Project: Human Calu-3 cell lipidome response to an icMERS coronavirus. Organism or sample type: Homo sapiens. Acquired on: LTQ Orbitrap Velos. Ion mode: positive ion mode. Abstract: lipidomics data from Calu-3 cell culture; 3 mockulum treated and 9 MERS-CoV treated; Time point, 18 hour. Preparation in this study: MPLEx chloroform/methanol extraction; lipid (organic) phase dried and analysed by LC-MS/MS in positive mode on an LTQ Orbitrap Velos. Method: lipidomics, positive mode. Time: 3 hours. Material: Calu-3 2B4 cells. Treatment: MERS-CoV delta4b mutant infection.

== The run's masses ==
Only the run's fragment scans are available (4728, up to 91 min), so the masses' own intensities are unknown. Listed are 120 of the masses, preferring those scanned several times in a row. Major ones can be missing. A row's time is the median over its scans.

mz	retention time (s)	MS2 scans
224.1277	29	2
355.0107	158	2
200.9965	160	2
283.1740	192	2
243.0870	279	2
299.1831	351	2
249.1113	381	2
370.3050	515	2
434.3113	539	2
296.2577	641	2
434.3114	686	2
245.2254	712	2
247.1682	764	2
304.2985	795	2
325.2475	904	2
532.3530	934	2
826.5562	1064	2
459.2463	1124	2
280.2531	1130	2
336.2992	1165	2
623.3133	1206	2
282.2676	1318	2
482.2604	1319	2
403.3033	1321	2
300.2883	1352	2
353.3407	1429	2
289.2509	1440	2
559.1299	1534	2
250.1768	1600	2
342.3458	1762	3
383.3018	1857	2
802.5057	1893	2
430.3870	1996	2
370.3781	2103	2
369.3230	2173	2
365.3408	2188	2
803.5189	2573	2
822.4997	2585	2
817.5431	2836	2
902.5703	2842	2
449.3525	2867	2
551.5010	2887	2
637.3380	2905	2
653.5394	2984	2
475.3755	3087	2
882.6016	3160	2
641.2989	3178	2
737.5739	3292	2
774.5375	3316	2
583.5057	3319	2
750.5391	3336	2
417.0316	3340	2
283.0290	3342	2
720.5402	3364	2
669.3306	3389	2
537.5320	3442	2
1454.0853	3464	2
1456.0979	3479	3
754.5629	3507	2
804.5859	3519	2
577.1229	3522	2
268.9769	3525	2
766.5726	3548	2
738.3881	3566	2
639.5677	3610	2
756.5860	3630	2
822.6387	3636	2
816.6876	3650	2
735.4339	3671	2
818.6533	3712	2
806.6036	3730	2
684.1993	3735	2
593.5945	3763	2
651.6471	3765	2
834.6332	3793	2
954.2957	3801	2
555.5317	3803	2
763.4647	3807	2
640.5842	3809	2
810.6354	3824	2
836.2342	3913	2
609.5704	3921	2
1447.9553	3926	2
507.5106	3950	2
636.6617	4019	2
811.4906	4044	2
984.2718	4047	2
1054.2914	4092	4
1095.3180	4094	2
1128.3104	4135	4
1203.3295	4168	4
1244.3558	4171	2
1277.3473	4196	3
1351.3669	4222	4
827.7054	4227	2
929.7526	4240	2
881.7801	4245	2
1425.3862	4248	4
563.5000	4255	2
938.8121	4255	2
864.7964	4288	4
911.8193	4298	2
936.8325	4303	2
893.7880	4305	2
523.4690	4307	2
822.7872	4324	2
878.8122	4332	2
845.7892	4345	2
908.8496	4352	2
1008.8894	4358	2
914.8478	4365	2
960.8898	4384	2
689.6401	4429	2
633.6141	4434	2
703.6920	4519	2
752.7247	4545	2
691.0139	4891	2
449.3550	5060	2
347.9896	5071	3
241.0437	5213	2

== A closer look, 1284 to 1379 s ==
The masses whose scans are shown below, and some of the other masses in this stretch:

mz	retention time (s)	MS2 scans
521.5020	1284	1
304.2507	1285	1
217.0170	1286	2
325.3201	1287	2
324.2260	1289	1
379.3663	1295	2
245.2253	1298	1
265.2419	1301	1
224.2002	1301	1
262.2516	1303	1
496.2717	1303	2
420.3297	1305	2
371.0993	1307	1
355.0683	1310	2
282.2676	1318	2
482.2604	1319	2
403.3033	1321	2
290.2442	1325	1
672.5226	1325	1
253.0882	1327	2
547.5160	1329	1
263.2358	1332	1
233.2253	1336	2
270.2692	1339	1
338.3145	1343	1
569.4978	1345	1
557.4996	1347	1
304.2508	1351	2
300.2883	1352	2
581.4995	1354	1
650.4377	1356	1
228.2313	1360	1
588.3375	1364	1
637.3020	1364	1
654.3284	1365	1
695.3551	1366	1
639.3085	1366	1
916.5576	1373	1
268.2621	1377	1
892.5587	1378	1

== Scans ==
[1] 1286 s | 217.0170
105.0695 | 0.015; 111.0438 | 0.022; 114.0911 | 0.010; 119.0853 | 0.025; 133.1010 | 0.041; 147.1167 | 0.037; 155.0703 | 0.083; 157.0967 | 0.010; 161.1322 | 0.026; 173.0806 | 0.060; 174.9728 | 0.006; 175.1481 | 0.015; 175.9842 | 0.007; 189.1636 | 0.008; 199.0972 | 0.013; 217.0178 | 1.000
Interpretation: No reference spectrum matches. No confident formula. By mass alone: 111.0438 C6H7O2+.

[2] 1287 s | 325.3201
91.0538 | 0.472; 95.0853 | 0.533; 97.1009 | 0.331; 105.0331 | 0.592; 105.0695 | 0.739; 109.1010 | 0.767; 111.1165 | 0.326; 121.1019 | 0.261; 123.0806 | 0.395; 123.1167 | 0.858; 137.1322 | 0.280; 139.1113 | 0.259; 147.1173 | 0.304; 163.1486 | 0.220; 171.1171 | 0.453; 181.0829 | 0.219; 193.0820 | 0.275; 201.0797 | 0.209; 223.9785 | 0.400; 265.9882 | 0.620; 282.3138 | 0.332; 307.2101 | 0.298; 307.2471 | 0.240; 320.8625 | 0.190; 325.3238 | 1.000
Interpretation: Best ion formula, uncertain: C20H41N2O+. A better scan would help confirm this.
Peaks: 91.0538 C7H7+ | 95.0853 C7H11+ | 97.1009 C7H13+ | 105.0695 C8H9+ | 109.1010 C8H13+ | 111.1165 C8H15+ | 121.1019 C9H13+ | 123.0806 C8H11O+ | 123.1167 C9H15+ | 137.1322 C10H17+ | 139.1113 C9H15O+ | 147.1173 C11H15+ | 163.1486 C12H19+ | 325.3238 C20H41N2O+ (precursor)

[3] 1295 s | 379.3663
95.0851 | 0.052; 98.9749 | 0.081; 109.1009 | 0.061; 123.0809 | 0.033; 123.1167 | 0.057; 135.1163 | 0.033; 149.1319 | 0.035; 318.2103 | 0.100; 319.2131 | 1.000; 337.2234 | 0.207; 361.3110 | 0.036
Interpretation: Best ion formula, uncertain: C24H47N2O+. A better scan would help confirm this. Some main peaks are unassigned, so the spectrum may be mixed.

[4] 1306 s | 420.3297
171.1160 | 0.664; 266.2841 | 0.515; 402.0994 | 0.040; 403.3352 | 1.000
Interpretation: Best ion formula, uncertain: C22H46NO6+.
Peaks: 171.1160 C13H15+ | 266.2841 C18H36N+
Structure candidates for C22H42O6 [M+NH4]+, most likely first: Span 40, CCCCCCCCCCCCCCCC(=O)OCC(O)C1OCC(O)C1O: 27% | something else: 73%

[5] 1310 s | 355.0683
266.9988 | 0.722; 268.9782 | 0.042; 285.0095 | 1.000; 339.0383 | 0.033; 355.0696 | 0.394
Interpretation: Reads as siloxane background ion.

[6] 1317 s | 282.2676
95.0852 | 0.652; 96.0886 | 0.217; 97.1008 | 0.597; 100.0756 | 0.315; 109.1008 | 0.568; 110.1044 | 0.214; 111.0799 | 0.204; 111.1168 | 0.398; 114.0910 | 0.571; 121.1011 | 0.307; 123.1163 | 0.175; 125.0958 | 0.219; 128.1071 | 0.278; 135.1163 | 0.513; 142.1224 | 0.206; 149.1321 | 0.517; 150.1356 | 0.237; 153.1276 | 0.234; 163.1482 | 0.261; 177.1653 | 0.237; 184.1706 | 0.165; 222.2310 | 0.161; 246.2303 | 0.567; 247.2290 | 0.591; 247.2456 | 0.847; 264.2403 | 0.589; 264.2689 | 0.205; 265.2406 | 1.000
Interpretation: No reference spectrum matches. No confident formula.

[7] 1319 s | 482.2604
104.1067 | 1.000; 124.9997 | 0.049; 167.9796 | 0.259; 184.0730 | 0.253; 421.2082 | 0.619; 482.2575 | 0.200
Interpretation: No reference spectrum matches. Candidate ion formulas, none certain: C25H37N3NaO5+, score 0.12. By mass alone: 104.1067 C5H14NO+.

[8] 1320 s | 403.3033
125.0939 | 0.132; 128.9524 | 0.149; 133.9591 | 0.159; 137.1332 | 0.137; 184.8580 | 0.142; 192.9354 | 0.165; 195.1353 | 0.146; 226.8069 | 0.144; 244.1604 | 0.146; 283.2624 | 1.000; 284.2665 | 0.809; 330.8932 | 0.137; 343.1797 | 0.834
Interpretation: Best ion formula, uncertain: C22H43O6+. A better scan would help confirm this.

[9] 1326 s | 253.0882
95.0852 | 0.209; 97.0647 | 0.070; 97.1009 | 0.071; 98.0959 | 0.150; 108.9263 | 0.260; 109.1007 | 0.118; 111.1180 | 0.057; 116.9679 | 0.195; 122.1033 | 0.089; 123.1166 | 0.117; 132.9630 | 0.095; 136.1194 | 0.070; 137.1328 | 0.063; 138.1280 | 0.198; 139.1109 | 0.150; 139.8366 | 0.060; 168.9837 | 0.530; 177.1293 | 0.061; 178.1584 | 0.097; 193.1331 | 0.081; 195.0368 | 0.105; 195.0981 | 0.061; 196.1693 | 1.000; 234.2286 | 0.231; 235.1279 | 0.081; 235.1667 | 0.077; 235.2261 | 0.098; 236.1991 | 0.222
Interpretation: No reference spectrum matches. No confident formula. By mass alone: 123.1166 C9H15+, 109.1007 C8H13+, 97.1009 C7H13+, 97.0647 C6H9O+, 95.0852 C7H11+.

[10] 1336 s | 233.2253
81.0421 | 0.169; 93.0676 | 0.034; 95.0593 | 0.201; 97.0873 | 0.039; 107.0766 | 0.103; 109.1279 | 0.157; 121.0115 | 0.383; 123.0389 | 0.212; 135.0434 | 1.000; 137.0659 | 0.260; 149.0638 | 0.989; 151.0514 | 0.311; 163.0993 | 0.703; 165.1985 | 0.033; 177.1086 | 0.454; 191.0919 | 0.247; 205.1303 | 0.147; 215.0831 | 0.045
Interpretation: Ion formula C17H29+; adduct and structure open. A better scan would help confirm this. Some main peaks are unassigned, so the spectrum may be mixed.

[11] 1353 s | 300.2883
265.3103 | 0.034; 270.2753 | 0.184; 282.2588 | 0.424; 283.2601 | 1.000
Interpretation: Ion formula C18H38NO2+; adduct and structure open.

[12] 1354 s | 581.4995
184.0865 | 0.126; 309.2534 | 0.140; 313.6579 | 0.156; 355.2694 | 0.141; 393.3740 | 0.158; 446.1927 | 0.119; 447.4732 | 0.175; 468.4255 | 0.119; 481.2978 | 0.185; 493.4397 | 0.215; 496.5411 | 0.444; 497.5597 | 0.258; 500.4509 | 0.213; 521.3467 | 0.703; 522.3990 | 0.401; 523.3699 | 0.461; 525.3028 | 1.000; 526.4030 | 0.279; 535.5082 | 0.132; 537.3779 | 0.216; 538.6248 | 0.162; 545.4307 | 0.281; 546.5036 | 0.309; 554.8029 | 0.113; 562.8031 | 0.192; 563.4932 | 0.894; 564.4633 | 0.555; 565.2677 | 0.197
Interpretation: Ion formula C36H66N2NaO2+; adduct and structure open. This ion alone may not settle the call. Some main peaks are unassigned, so the spectrum may be mixed.

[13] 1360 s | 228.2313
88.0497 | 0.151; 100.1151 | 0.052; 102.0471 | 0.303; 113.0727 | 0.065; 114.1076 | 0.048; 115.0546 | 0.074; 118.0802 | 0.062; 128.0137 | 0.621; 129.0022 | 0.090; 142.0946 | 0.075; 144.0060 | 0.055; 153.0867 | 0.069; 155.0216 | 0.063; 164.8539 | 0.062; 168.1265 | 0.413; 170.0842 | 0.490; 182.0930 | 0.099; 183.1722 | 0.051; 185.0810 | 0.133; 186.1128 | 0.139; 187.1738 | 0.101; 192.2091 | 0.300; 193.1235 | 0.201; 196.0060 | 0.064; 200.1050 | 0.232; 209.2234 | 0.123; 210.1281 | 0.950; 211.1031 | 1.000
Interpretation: Best ion formula, uncertain: C14H30NO+. Some main peaks are unassigned, so the spectrum may be mixed.

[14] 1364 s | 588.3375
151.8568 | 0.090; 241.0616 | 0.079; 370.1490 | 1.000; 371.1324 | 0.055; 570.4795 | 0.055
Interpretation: Likely CC(C)(C)c1cc(Cn2c(=O)[nH]c(=O)n(Cc3cc(C(C)(C)C)c(O)c(C(C)(C)C)c3)c2=O)cc(C(C)(C)C)c1O (C33H47N3O5, [M+Na]+). Class: Benzene and substituted derivatives. A better scan would help confirm this.
Peaks: 370.1490 C18H23N2NaO5+•
Structure candidates for C33H47N3O5 [M+Na]+, most likely first: CC(C)(C)c1cc(Cn2c(=O)[nH]c(=O)n(Cc3cc(C(C)(C)C)c(O)c(C(C)(C)C)c3)c2=O)cc(C(C)(C)C)c1O: 71% | something else: 29%

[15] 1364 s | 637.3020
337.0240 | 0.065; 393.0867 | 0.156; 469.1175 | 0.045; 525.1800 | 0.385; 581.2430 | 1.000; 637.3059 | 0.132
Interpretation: Best ion formula, uncertain: C33H51O8P2+. This ion alone may not settle the call.
Peaks: 337.0240 C11H15O8P2+ | 393.0867 C15H23O8P2+ | 469.1175 C21H27O8P2+ | 525.1800 C25H35O8P2+ | 581.2430 C29H43O8P2+ (loss of C4H8) | 637.3059 C33H51O8P2+ (precursor)

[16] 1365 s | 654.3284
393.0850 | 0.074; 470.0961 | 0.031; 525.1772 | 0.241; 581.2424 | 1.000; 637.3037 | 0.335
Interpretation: Best ion formula, uncertain: C33H54NO8P2+.
Peaks: 393.0850 C15H23O8P2+ | 581.2424 C29H43O8P2+ (loss of C4H11N) | 637.3037 C33H51O8P2+ (loss of NH3)
Structure candidates for C33H50O8P2 [M+NH4]+, most likely first: CC(C)(C)c1ccc(OP2(=O)OCC3(CO2)COP(=O)(Oc2ccc(C(C)(C)C)cc2C(C)(C)C)OC3)c(C(C)(C)C)c1: 33% | something else: 67%

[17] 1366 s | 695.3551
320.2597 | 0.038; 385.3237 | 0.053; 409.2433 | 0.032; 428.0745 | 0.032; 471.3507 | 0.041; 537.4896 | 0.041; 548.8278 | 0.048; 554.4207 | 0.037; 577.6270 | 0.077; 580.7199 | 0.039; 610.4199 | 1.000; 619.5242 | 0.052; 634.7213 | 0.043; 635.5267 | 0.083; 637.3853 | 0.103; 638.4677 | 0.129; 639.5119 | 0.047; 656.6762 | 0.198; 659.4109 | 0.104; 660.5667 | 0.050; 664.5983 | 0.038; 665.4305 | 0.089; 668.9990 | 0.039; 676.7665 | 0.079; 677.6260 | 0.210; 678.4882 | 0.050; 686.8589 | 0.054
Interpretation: Best ion formula, uncertain: C35H57N2O8P2+. This ion alone may not settle the call. Some main peaks are unassigned, so the spectrum may be mixed.

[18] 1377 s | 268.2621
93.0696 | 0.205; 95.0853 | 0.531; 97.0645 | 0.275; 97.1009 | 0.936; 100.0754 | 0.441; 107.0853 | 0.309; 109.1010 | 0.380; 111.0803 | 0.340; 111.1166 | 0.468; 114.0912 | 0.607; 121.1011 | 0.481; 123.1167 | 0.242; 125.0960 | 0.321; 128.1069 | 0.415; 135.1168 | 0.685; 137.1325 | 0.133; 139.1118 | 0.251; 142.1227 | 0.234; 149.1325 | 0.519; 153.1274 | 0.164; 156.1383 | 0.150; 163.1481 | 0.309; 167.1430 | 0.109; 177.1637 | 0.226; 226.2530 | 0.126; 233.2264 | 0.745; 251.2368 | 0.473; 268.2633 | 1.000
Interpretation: Probably FA 17:1 amide, C17H33NO, as [M+H]+.
Peaks: 93.0696 C7H9+ | 95.0853 C7H11+ | 97.0645 C6H9O+ | 97.1009 C7H13+ | 100.0754 C5H10NO+ | 107.0853 C8H11+ | 109.1010 C8H13+ | 111.0803 C7H11O+ | 111.1166 C8H15+ | 114.0912 C6H12NO+ | 121.1011 C9H13+ | 123.1167 C9H15+ | 125.0960 C8H13O+ | 128.1069 C7H14NO+ | 135.1168 C10H15+ | 137.1325 C10H17+ | 139.1118 C9H15O+ | 142.1227 C8H16NO+ | 153.1274 C10H17O+ | 156.1383 C9H18NO+ | 167.1430 C11H19O+ | 226.2530 C15H32N+ (loss of C2H2O) | 233.2264 C17H29+ (loss of H2O + NH3) | 251.2368 C17H31O+ (loss of NH3) | 268.2633 C17H34NO+ (precursor)

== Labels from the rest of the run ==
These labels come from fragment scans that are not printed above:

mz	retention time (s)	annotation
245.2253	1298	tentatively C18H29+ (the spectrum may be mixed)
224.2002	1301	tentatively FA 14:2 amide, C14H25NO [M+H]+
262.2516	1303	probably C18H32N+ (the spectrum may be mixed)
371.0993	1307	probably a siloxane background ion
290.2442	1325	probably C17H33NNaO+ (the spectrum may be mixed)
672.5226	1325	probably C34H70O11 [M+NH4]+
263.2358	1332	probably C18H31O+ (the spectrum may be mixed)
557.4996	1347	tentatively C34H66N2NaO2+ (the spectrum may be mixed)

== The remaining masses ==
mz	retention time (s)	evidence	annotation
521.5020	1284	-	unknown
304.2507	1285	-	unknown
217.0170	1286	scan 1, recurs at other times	unknown (perhaps background, or a peak's tail)
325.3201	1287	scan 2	tentatively C20H41N2O+
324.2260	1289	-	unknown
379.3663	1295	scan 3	tentatively C24H47N2O+ (the spectrum may be mixed)
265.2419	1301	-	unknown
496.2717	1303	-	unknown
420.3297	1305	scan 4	tentatively C22H46NO6+
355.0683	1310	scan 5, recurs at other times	probably a siloxane background ion (perhaps background, or a peak's tail)
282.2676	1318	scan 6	unknown
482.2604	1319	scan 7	unknown
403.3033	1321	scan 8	tentatively C22H43O6+
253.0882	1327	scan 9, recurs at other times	unknown (perhaps background, or a peak's tail)
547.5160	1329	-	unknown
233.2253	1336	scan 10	probably C17H29+ (the spectrum may be mixed)
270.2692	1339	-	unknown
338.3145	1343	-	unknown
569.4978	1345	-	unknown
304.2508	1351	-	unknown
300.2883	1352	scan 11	probably C18H38NO2+
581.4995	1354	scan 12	probably C36H66N2NaO2+ (the spectrum may be mixed)
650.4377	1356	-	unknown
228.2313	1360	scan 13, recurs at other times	tentatively C14H30NO+ (the spectrum may be mixed) (perhaps background, or a peak's tail)
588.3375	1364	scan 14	likely CC(C)(C)c1cc(Cn2c(=O)[nH]c(=O)n(Cc3cc(C(C)(C)C)c(O)c(C(C)(C)C)c3)c2=O)cc(C(C)(C)C)c1O, C33H47N3O5 [M+Na]+, usually a lab contaminant
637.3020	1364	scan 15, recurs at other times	tentatively C33H51O8P2+ (perhaps background, or a peak's tail)
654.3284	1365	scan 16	tentatively C33H54NO8P2+
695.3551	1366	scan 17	tentatively C35H57N2O8P2+ (the spectrum may be mixed)
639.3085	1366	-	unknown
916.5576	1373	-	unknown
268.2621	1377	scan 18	likely FA 17:1 amide, C17H33NO [M+H]+, usually a lab contaminant
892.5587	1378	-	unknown